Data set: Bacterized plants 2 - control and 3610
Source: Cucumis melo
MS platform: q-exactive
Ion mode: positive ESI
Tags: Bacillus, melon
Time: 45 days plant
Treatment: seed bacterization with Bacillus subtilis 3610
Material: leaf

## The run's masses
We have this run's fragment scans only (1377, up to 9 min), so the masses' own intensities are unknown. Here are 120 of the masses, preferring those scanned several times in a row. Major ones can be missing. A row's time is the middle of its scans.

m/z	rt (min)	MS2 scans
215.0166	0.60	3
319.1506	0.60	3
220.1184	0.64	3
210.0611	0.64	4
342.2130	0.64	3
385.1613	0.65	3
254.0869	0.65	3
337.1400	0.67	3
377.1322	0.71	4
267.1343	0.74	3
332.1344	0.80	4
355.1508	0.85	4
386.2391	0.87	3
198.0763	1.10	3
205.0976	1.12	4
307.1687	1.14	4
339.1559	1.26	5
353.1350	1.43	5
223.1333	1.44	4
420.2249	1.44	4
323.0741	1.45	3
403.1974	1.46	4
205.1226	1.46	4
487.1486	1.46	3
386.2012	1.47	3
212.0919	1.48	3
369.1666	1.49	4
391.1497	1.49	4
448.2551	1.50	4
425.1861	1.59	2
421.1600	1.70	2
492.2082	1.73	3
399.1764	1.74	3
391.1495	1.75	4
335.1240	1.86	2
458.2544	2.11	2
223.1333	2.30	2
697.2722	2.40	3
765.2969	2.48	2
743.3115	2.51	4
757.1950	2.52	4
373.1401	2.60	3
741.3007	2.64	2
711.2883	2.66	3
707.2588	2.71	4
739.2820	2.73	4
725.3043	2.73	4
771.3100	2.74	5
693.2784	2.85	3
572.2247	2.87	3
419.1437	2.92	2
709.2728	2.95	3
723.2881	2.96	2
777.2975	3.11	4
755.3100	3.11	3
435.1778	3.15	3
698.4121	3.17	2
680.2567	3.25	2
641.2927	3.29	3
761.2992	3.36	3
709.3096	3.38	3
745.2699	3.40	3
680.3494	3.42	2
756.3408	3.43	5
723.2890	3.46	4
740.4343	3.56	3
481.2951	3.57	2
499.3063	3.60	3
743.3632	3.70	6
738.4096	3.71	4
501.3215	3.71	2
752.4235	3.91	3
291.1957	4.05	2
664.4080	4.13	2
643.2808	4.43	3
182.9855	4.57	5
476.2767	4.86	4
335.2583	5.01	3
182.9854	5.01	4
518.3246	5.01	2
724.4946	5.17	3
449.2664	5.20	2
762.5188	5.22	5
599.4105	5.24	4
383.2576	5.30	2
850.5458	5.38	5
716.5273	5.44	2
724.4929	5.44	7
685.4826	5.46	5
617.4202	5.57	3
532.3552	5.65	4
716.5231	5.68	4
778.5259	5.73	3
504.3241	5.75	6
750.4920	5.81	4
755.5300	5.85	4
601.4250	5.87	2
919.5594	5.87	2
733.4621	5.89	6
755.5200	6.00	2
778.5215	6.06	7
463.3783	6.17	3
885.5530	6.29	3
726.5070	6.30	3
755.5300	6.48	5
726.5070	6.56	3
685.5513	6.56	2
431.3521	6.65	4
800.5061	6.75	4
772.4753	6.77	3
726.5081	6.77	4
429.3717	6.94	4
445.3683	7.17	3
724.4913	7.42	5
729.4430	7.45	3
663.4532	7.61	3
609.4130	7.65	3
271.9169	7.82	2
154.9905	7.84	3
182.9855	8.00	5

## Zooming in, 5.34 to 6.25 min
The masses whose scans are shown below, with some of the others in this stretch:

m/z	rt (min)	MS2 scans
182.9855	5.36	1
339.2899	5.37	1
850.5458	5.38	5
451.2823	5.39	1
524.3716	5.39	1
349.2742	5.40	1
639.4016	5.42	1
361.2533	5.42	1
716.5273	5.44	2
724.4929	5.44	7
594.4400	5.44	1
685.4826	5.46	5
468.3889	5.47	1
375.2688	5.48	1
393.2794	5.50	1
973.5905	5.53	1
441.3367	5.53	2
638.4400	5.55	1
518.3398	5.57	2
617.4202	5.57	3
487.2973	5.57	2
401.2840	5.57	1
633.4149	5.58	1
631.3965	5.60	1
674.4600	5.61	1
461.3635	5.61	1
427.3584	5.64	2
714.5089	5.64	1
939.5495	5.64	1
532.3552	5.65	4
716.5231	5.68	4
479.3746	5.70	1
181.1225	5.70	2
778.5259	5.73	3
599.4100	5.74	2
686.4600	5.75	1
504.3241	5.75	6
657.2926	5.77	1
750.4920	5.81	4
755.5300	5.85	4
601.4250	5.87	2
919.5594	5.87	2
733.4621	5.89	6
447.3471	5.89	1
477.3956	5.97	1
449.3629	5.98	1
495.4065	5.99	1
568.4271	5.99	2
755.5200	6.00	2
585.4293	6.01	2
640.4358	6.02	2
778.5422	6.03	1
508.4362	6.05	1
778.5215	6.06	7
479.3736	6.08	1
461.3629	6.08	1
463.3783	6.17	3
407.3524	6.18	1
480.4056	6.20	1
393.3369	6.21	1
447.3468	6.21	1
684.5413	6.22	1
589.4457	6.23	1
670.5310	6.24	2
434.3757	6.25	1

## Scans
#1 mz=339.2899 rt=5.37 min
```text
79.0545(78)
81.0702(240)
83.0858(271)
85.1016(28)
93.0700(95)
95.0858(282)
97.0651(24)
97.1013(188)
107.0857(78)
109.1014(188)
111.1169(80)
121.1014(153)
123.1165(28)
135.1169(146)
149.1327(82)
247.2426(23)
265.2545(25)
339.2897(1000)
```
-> The ion is C21H39O3+. Estimated probability 1.00. Likely class: Glycerolipids.
Fragment ions: 79.0545 = C6H7+; 81.0702 = C6H9+; 83.0858 = C6H11+; 85.1016 = C6H13+; 93.0700 = C7H9+; 95.0858 = C7H11+; 97.0651 = C6H9O+; 97.1013 = C7H13+; 107.0857 = C8H11+; 109.1014 = C8H13+; 111.1169 = C8H15+; 121.1014 = C9H13+; 123.1165 = C9H15+; 135.1169 = C10H15+; 149.1327 = C11H17+; 247.2426 = C18H31+ (C3H8O3 lost); 339.2897 = C21H39O3+ precursor

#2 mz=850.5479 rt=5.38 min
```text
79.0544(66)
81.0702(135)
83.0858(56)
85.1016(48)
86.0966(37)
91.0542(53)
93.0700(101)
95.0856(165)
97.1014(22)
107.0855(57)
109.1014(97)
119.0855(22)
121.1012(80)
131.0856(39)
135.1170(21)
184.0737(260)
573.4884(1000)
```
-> The ion is C43H81NO13P+. Estimated probability 0.99. Likely class: Glycerophospholipids.
Fragment ions: 79.0544 = C6H7+; 81.0702 = C6H9+; 83.0858 = C6H11+; 85.1016 = C6H13+; 91.0542 = C7H7+; 93.0700 = C7H9+; 95.0856 = C7H11+; 107.0855 = C8H11+; 109.1014 = C8H13+; 121.1012 = C9H13+; 184.0737 = C5H15NO4P+; 573.4884 = C37H65O4+

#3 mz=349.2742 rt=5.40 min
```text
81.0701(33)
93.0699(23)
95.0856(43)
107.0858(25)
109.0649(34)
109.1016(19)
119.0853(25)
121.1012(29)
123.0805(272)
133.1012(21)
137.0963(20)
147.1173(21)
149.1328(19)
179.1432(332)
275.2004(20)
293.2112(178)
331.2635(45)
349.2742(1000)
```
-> Ion C22H37O3+, likely [M+H]+ of C22H36O3; structure open. Estimated probability 0.80.
Fragment ions: 81.0701 = C6H9+; 93.0699 = C7H9+; 95.0856 = C7H11+; 107.0858 = C8H11+; 109.0649 = C7H9O+; 109.1016 = C8H13+; 119.0853 = C9H11+; 121.1012 = C9H13+; 123.0805 = C8H11O+; 133.1012 = C10H13+; 137.0963 = C9H13O+; 147.1173 = C11H15+; 149.1328 = C11H17+; 179.1432 = C12H19O+; 275.2004 = C18H27O2+ (C4H10O lost); 293.2112 = C18H29O3+ (C4H8 lost); 331.2635 = C22H35O2+ (H2O lost); 349.2742 = C22H37O3+ precursor
Possible structures for C22H36O3 [M+H]+ (probability): 0.41 CCCC=Cc1oc(CCCCCCCCCCC(=O)O)c(C)c1C; 0.59 not listed

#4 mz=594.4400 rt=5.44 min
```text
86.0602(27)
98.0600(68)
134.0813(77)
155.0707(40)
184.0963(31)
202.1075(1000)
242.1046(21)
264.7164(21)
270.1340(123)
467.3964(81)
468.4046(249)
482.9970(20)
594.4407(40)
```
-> Low-mass fragments fit 134.0813 C5H12NO3+, 98.0600 C5H8NO+.

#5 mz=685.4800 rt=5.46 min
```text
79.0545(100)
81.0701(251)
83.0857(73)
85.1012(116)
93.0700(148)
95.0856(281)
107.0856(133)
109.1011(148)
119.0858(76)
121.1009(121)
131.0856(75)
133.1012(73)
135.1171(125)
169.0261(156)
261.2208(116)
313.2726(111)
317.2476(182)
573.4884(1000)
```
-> Ion C38H70O8P+, likely [M+H]+ of C38H69O8P; structure open. Estimated probability 1.00. Likely class: Glycerophospholipids.
Fragment ions: 79.0545 = C6H7+; 81.0701 = C6H9+; 83.0857 = C6H11+; 85.1012 = C6H13+; 93.0700 = C7H9+; 95.0856 = C7H11+; 107.0856 = C8H11+; 109.1011 = C8H13+; 119.0858 = C9H11+; 121.1009 = C9H13+; 131.0856 = C10H11+; 133.1012 = C10H13+; 135.1171 = C10H15+; 169.0261 = C4H10O5P+; 261.2208 = C18H29O+; 317.2476 = C21H33O2+; 573.4884 = C37H65O4+

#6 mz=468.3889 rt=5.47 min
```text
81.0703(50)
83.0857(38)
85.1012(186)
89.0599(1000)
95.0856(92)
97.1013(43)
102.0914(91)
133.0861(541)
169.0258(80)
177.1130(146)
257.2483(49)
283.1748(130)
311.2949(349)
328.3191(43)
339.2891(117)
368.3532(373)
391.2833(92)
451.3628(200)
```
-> The ion is C24H54NO7+. Estimated probability 0.98. Likely class: Organooxygen compounds.
Fragment ions: 81.0703 = C6H9+; 85.1012 = C6H13+; 95.0856 = C7H11+; 97.1013 = C7H13+; 257.2483 = C16H33O2+; 283.1748 = C12H27O7+; 339.2891 = C21H39O3+; 368.3532 = C23H46NO2+; 451.3628 = C24H51O7+ (NH3 lost)

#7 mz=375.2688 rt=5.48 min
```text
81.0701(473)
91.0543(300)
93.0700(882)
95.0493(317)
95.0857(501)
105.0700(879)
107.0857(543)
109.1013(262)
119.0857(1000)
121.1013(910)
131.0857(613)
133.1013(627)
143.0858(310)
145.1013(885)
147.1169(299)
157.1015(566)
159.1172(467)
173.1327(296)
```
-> Ion formula probably C27H35O+. Estimated probability 0.74.
Fragment ions: 81.0701 = C6H9+; 91.0543 = C7H7+; 93.0700 = C7H9+; 95.0493 = C6H7O+; 95.0857 = C7H11+; 105.0700 = C8H9+; 107.0857 = C8H11+; 109.1013 = C8H13+; 119.0857 = C9H11+; 121.1013 = C9H13+; 131.0857 = C10H11+; 133.1013 = C10H13+; 143.0858 = C11H11+; 145.1013 = C11H13+; 147.1169 = C11H15+; 157.1015 = C12H13+; 159.1172 = C12H15+; 173.1327 = C13H17+

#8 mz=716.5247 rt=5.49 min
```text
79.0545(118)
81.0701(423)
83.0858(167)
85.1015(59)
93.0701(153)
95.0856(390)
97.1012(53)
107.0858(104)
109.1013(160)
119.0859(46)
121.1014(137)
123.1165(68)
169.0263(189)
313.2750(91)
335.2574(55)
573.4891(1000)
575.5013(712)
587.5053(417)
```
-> The ion is C39H75NO8P+. Estimated probability 1.00. Likely class: Glycerophospholipids.
Fragment ions: 79.0545 = C6H7+; 81.0701 = C6H9+; 83.0858 = C6H11+; 85.1015 = C6H13+; 93.0701 = C7H9+; 95.0856 = C7H11+; 97.1012 = C7H13+; 107.0858 = C8H11+; 109.1013 = C8H13+; 119.0859 = C9H11+; 121.1014 = C9H13+; 123.1165 = C9H15+; 169.0263 = C4H10O5P+; 313.2750 = C19H37O3+; 335.2574 = C21H35O3+; 573.4891 = C37H65O4+; 587.5053 = C38H67O4+

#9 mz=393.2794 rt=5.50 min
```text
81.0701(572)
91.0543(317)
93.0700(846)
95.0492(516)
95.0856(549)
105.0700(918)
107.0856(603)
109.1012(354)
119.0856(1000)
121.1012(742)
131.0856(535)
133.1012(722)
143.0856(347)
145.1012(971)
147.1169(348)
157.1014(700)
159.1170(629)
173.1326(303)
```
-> Ion C27H37O2+, likely [M+H]+ of C27H36O2; structure open. Estimated probability 0.75. Likely class: Prenol lipids.
Fragment ions: 81.0701 = C6H9+; 91.0543 = C7H7+; 93.0700 = C7H9+; 95.0492 = C6H7O+; 95.0856 = C7H11+; 105.0700 = C8H9+; 107.0856 = C8H11+; 109.1012 = C8H13+; 119.0856 = C9H11+; 121.1012 = C9H13+; 131.0856 = C10H11+; 133.1012 = C10H13+; 143.0856 = C11H11+; 145.1012 = C11H13+; 147.1169 = C11H15+; 157.1014 = C12H13+; 159.1170 = C12H15+; 173.1326 = C13H17+
Possible structures for C27H36O2 [M+H]+ (probability): 0.37 3-hydroxy-10'-apo-alpha-carotenal, CC(C=CC=O)=CC=CC=C(C)C=CC=C(C)C=CC1C(C)=CC(O)CC1(C)C; 0.63 not listed

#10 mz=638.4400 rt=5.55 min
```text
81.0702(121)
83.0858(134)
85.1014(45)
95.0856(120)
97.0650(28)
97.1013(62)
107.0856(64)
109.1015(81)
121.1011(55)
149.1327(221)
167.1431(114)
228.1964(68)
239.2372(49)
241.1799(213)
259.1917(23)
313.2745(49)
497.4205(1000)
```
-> The ion is C32H65NO9P+. Estimated probability 1.00. Likely class: Glycerophospholipids.
Fragment ions: 81.0702 = C6H9+; 83.0858 = C6H11+; 85.1014 = C6H13+; 95.0856 = C7H11+; 97.1013 = C7H13+; 107.0856 = C8H11+; 109.1015 = C8H13+; 121.1011 = C9H13+; 149.1327 = C11H17+; 167.1431 = C11H19O+; 228.1964 = C13H26NO2+; 239.2372 = C16H31O+; 241.1799 = C14H25O3+; 313.2745 = C19H37O3+; 497.4205 = C30H57O5+

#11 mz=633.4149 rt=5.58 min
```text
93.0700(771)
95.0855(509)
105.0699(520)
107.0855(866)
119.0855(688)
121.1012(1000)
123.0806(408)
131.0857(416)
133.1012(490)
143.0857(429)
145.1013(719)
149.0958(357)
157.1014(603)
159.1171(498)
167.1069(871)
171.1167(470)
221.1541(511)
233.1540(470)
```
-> Ion formula probably C40H57O6+. Estimated probability 0.64.
Fragment ions: 93.0700 = C7H9+; 95.0855 = C7H11+; 105.0699 = C8H9+; 107.0855 = C8H11+; 119.0855 = C9H11+; 121.1012 = C9H13+; 123.0806 = C8H11O+; 131.0857 = C10H11+; 133.1012 = C10H13+; 143.0857 = C11H11+; 145.1013 = C11H13+; 149.0958 = C10H13O+; 157.1014 = C12H13+; 159.1171 = C12H15+; 167.1069 = C10H15O2+; 171.1167 = C13H15+; 221.1541 = C14H21O2+; 233.1540 = C15H21O2+

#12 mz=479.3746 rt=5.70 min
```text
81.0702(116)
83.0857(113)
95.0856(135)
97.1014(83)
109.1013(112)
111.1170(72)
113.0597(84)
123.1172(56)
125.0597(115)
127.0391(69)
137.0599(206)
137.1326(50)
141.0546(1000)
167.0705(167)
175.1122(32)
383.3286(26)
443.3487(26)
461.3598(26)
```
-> The ion is C29H51O5+. Estimated probability 0.99.
Fragment ions: 81.0702 = C6H9+; 83.0857 = C6H11+; 95.0856 = C7H11+; 97.1014 = C7H13+; 109.1013 = C8H13+; 111.1170 = C8H15+; 113.0597 = C6H9O2+; 123.1172 = C9H15+; 125.0597 = C7H9O2+; 127.0391 = C6H7O3+; 137.0599 = C8H9O2+; 137.1326 = C10H17+; 141.0546 = C7H9O3+; 167.0705 = C9H11O3+

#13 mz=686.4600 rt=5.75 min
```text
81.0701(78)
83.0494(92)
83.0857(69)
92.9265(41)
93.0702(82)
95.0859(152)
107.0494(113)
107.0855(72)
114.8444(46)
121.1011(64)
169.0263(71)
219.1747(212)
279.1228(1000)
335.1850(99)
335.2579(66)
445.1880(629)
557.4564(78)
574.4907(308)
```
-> Low-mass fragments fit 121.1011 C9H13+, 107.0855 C8H11+, 107.0494 C7H7O+, 95.0859 C7H11+, 93.0702 C7H9+, 83.0857 C6H11+, 83.0494 C5H7O+, 81.0701 C6H9+.

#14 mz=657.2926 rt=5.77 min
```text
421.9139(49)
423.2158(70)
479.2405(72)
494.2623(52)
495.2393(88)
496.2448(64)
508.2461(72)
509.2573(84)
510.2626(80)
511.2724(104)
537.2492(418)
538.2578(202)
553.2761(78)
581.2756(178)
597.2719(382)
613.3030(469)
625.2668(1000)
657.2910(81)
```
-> Ion C36H41N4O8+, likely [M+H]+ of C36H40N4O8; structure open. Estimated probability 0.92. Likely class: Tetrapyrroles and derivatives.
Fragment ions: 479.2405 = C24H35N2O8+; 495.2393 = C30H31N4O3+; 496.2448 = C27H34N3O6+; 581.2756 = C34H37N4O5+ (C2H4O3 lost); 597.2719 = C34H37N4O6+ (C2H4O2 lost); 613.3030 = C35H41N4O6+ (CO2 lost); 625.2668 = C35H37N4O7+ (CH4O lost); 657.2910 = C36H41N4O8+ precursor

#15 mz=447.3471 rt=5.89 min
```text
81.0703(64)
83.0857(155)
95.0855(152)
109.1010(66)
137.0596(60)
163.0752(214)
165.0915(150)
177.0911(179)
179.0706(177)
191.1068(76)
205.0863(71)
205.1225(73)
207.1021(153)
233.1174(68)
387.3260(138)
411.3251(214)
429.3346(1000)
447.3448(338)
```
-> The ion is C28H47O4+. Estimated probability 0.99.
Fragment ions: 81.0703 = C6H9+; 83.0857 = C6H11+; 95.0855 = C7H11+; 109.1010 = C8H13+; 137.0596 = C8H9O2+; 163.0752 = C10H11O2+; 165.0915 = C10H13O2+; 177.0911 = C11H13O2+; 179.0706 = C10H11O3+; 191.1068 = C12H15O2+; 205.0863 = C12H13O3+; 205.1225 = C13H17O2+; 207.1021 = C12H15O3+; 233.1174 = C14H17O3+; 387.3260 = C26H43O2+ (C2H4O2 lost); 411.3251 = C28H43O2+ (2 H2O lost); 447.3448 = C28H47O4+ precursor
Possible structures for C28H46O4 [M+H]+ (probability): 0.16 Cc1c(O)cc2c(c1C(=O)O)OC(C)(CCCC(C)CCCC(C)CCCC(C)C)CC2; 0.84 not listed

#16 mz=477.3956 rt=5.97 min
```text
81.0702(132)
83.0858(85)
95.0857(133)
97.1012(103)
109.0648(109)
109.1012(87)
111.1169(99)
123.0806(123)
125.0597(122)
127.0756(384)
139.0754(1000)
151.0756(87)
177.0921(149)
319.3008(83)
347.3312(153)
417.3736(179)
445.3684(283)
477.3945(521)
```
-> The ion is C30H53O4+. Estimated probability 0.99.
Fragment ions: 81.0702 = C6H9+; 83.0858 = C6H11+; 95.0857 = C7H11+; 97.1012 = C7H13+; 109.0648 = C7H9O+; 109.1012 = C8H13+; 111.1169 = C8H15+; 123.0806 = C8H11O+; 125.0597 = C7H9O2+; 127.0756 = C7H11O2+; 139.0754 = C8H11O2+; 151.0756 = C9H11O2+; 177.0921 = C11H13O2+; 319.3008 = C22H39O+; 347.3312 = C24H43O+; 417.3736 = C28H49O2+ (C2H4O2 lost); 445.3684 = C29H49O3+ (CH4O lost); 477.3945 = C30H53O4+ precursor

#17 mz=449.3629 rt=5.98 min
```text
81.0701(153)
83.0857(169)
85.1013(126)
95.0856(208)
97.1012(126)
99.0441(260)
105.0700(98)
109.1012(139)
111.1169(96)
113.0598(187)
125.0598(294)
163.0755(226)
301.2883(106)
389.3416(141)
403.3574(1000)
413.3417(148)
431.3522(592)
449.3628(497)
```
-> The ion is C28H49O4+. Estimated probability 0.94.
Fragment ions: 81.0701 = C6H9+; 83.0857 = C6H11+; 85.1013 = C6H13+; 95.0856 = C7H11+; 97.1012 = C7H13+; 99.0441 = C5H7O2+; 105.0700 = C8H9+; 109.1012 = C8H13+; 111.1169 = C8H15+; 113.0598 = C6H9O2+; 125.0598 = C7H9O2+; 163.0755 = C10H11O2+; 389.3416 = C26H45O2+ (C2H4O2 lost); 403.3574 = C27H47O2+ (CH2O2 lost); 413.3417 = C28H45O2+ (2 H2O lost); 431.3522 = C28H47O3+ (H2O lost); 449.3628 = C28H49O4+ precursor

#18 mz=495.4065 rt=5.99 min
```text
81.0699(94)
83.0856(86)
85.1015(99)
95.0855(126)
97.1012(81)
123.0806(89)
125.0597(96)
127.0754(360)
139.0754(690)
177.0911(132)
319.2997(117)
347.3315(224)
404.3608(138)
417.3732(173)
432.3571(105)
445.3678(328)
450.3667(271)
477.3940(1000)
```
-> Ion C30H55O5+, likely [M+H]+ of C30H54O5; structure open. Estimated probability 0.88.
Fragment ions: 81.0699 = C6H9+; 83.0856 = C6H11+; 85.1015 = C6H13+; 95.0855 = C7H11+; 97.1012 = C7H13+; 123.0806 = C8H11O+; 125.0597 = C7H9O2+; 127.0754 = C7H11O2+; 139.0754 = C8H11O2+; 177.0911 = C11H13O2+; 319.2997 = C22H39O+; 347.3315 = C24H43O+; 417.3732 = C28H49O2+ (C2H6O3 lost); 445.3678 = C29H49O3+; 477.3940 = C30H53O4+ (H2O lost)

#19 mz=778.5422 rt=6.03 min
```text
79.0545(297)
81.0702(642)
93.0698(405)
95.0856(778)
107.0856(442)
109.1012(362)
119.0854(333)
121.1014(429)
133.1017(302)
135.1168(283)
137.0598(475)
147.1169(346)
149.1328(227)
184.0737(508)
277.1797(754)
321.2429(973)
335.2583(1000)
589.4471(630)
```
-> phosphatidylcholine; PC 36:6; C44H76NO8P; [M+H]+.
Fragment ions: 79.0545 = C6H7+; 81.0702 = C6H9+; 93.0698 = C7H9+; 95.0856 = C7H11+; 107.0856 = C8H11+; 109.1012 = C8H13+; 119.0854 = C9H11+; 121.1014 = C9H13+; 133.1017 = C10H13+; 135.1168 = C10H15+; 137.0598 = C8H9O2+; 147.1169 = C11H15+; 149.1328 = C11H17+; 184.0737 = C5H15NO4P+; 277.1797 = C17H25O3+; 321.2429 = C20H33O3+; 335.2583 = C21H35O3+

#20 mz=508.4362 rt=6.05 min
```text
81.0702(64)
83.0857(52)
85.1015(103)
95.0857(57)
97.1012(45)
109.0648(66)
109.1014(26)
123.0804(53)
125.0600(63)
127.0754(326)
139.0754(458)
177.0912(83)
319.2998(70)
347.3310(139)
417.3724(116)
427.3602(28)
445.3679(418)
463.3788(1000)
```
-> Ion formula probably C31H58NO4+. Estimated probability 0.83.
Fragment ions: 81.0702 = C6H9+; 83.0857 = C6H11+; 85.1015 = C6H13+; 95.0857 = C7H11+; 97.1012 = C7H13+; 109.0648 = C7H9O+; 123.0804 = C8H11O+; 125.0600 = C7H9O2+; 127.0754 = C7H11O2+; 139.0754 = C8H11O2+; 177.0912 = C11H13O2+; 319.2998 = C22H39O+; 347.3310 = C24H43O+; 417.3724 = C28H49O2+ (C3H9NO2 lost); 445.3679 = C29H49O3+; 463.3788 = C29H51O4+ (C2H7N lost)

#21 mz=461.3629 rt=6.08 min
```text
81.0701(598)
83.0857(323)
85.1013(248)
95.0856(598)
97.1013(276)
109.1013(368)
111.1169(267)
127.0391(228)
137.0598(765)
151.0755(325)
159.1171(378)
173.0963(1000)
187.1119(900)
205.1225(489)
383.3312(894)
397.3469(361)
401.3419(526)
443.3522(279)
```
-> The ion is C29H49O4+. Estimated probability 0.97.
Fragment ions: 81.0701 = C6H9+; 83.0857 = C6H11+; 85.1013 = C6H13+; 95.0856 = C7H11+; 97.1013 = C7H13+; 109.1013 = C8H13+; 111.1169 = C8H15+; 127.0391 = C6H7O3+; 137.0598 = C8H9O2+; 151.0755 = C9H11O2+; 159.1171 = C12H15+; 173.0963 = C12H13O+; 187.1119 = C13H15O+; 205.1225 = C13H17O2+; 383.3312 = C27H43O+ (C2H6O3 lost); 397.3469 = C28H45O+ (CH2O2 + H2O lost); 401.3419 = C27H45O2+ (C2H4O2 lost); 443.3522 = C29H47O3+ (H2O lost)

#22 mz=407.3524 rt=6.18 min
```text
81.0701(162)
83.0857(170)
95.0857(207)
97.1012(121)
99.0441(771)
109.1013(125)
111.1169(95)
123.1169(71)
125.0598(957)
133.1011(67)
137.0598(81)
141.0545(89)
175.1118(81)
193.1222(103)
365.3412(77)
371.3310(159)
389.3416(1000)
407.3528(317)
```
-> The ion is C26H47O3+. Estimated probability 0.99.
Fragment ions: 81.0701 = C6H9+; 83.0857 = C6H11+; 95.0857 = C7H11+; 97.1012 = C7H13+; 99.0441 = C5H7O2+; 109.1013 = C8H13+; 111.1169 = C8H15+; 123.1169 = C9H15+; 125.0598 = C7H9O2+; 133.1011 = C10H13+; 137.0598 = C8H9O2+; 141.0545 = C7H9O3+; 175.1118 = C12H15O+; 193.1222 = C12H17O2+; 365.3412 = C24H45O2+ (C2H2O lost); 371.3310 = C26H43O+ (2 H2O lost); 389.3416 = C26H45O2+ (H2O lost); 407.3528 = C26H47O3+ precursor

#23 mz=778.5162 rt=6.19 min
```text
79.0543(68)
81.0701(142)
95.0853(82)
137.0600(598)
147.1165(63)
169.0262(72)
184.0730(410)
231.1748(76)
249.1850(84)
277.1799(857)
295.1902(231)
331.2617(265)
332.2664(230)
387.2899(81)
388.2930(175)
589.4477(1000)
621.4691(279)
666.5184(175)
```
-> Low-mass fragments fit 137.0600 C8H9O2+, 95.0853 C7H11+, 81.0701 C6H9+, 79.0543 C6H7+.

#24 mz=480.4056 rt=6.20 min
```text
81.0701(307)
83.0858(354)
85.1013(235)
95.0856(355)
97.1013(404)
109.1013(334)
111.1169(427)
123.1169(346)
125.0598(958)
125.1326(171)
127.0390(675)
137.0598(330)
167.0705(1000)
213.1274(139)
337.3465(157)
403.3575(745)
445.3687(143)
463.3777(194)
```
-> The ion is C29H54NO4+. Estimated probability 0.99.
Fragment ions: 81.0701 = C6H9+; 83.0858 = C6H11+; 85.1013 = C6H13+; 95.0856 = C7H11+; 97.1013 = C7H13+; 109.1013 = C8H13+; 111.1169 = C8H15+; 123.1169 = C9H15+; 125.0598 = C7H9O2+; 125.1326 = C9H17+; 127.0390 = C6H7O3+; 137.0598 = C8H9O2+; 167.0705 = C9H11O3+; 213.1274 = C15H17O+; 337.3465 = C23H45O+; 403.3575 = C27H47O2+ (C2H7NO2 lost); 445.3687 = C29H49O3+ (H2O + NH3 lost); 463.3777 = C29H51O4+ (NH3 lost)

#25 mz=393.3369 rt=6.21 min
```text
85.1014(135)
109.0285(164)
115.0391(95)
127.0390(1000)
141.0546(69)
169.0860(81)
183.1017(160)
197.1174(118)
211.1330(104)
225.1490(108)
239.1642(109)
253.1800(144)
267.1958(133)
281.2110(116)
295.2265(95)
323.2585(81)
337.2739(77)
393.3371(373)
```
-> Low-mass fragments fit 141.0546 C7H9O3+, 127.0390 C6H7O3+, 115.0391 C5H7O3+, 109.0285 C6H5O2+, 85.1014 C6H13+.

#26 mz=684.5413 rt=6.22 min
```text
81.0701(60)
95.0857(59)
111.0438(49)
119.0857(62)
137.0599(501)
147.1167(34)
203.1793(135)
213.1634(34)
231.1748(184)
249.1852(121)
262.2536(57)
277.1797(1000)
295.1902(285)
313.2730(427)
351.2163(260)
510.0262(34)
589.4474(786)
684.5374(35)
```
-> Ion C39H74NO8+, likely [M+NH4]+ of C39H70O8; structure open. Estimated probability 0.97.
Fragment ions: 81.0701 = C6H9+; 95.0857 = C7H11+; 111.0438 = C6H7O2+; 119.0857 = C9H11+; 137.0599 = C8H9O2+; 203.1793 = C15H23+; 231.1748 = C16H23O+; 249.1852 = C16H25O2+; 262.2536 = C18H32N+; 277.1797 = C17H25O3+; 295.1902 = C17H27O4+; 351.2163 = C20H31O5+; 589.4474 = C36H61O6+; 684.5374 = C39H74NO8+ precursor
Possible structures for C39H70O8 [M+NH4]+ (probability): 0.05 CCCCCCCCCCCCCCCC(=O)OCC(CO)OC(=O)CCCCCCC1C(=O)CC(O)C1C=CC(O)CCCCC; 0.04 CCCCCCCCCCCCCCC(OCOC)C1CCC(C2CCC(CCCCCC(CC3=CC(C)OC3=O)OCOC)O2)O1; 0.04 CCCCCCCCCCCCCCC(O)C1CCC(C(O)CCCCC(O)CCCCCC(CC2=CC(C)OC2=O)OC(C)=O)O1; 0.87 not listed

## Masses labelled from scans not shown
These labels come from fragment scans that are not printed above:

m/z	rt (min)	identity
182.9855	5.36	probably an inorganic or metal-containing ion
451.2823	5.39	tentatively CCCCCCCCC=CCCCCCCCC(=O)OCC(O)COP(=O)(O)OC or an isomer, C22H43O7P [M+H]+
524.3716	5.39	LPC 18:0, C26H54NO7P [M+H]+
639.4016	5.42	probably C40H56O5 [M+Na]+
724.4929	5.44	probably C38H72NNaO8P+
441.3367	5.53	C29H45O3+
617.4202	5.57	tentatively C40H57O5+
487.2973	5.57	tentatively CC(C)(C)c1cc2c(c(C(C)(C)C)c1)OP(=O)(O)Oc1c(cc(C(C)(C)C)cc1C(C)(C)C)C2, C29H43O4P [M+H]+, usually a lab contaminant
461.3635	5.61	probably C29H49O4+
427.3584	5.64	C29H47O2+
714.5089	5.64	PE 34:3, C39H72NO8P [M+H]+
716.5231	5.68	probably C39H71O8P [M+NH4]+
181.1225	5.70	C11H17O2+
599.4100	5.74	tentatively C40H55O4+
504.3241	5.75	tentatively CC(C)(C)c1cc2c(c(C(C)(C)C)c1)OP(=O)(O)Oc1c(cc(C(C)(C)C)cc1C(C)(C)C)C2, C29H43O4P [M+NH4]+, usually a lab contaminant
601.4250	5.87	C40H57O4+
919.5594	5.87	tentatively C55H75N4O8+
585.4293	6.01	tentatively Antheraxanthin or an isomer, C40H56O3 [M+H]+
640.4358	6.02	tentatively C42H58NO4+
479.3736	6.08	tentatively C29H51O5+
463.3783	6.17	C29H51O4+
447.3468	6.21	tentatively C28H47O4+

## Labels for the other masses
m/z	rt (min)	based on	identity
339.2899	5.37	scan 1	C21H39O3+
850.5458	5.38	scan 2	C43H81NO13P+
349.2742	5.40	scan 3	probably C22H36O3 [M+H]+
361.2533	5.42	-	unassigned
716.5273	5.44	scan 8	C39H75NO8P+
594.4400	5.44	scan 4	unassigned
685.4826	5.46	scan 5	probably C38H69O8P [M+H]+
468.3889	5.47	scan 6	C24H54NO7+
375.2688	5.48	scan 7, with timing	probably [M+H-H2O]+ of the molecule that gives 393.2794 (C27H36O2)
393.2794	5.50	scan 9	probably C27H36O2 [M+H]+
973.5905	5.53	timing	probably [2M+H]+ of the molecule that gives 487.2973 (C29H43O4P), usually a lab contaminant
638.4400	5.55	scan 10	C32H65NO9P+
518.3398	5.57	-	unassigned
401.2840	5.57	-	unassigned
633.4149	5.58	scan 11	tentatively C40H57O6+
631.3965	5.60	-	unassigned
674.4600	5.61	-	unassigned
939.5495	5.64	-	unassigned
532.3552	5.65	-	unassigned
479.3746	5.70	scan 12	C29H51O5+
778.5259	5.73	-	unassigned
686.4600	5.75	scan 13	unassigned
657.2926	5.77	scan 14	probably C36H40N4O8 [M+H]+
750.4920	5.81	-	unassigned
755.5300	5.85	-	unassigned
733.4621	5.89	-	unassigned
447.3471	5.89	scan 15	C28H47O4+
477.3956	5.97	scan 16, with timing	probably [M+H-H2O]+ of the molecule that gives 495.4065 (C30H54O5)
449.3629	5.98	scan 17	C28H49O4+
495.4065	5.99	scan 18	probably C30H54O5 [M+H]+
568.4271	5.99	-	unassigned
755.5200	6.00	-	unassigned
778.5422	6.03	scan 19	PC 36:6, C44H76NO8P [M+H]+
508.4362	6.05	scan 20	tentatively C31H58NO4+
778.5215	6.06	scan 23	unassigned
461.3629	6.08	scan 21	C29H49O4+
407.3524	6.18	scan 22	C26H47O3+
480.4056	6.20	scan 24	C29H54NO4+
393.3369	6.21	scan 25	unassigned
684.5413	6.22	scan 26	probably C39H70O8 [M+NH4]+
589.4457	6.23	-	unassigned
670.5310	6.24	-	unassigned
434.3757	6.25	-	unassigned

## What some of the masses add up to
- At 5.50 min, 2 masses probably come from one molecule, C27H36O2: 393.2794 [M+H]+ and 375.2688 [M+H-H2O]+.
- At 5.57 min, 2 masses probably come from one molecule, tentatively CC(C)(C)c1cc2c(c(C(C)(C)C)c1)OP(=O)(O)Oc1c(cc(C(C)(C)C)cc1C(C)(C)C)C2 (C29H43O4P), usually a lab contaminant: 487.2973 [M+H]+ and 973.5905 [2M+H]+.
- At 5.99 min, 2 masses probably come from one molecule, C30H54O5: 495.4065 [M+H]+ and 477.3956 [M+H-H2O]+.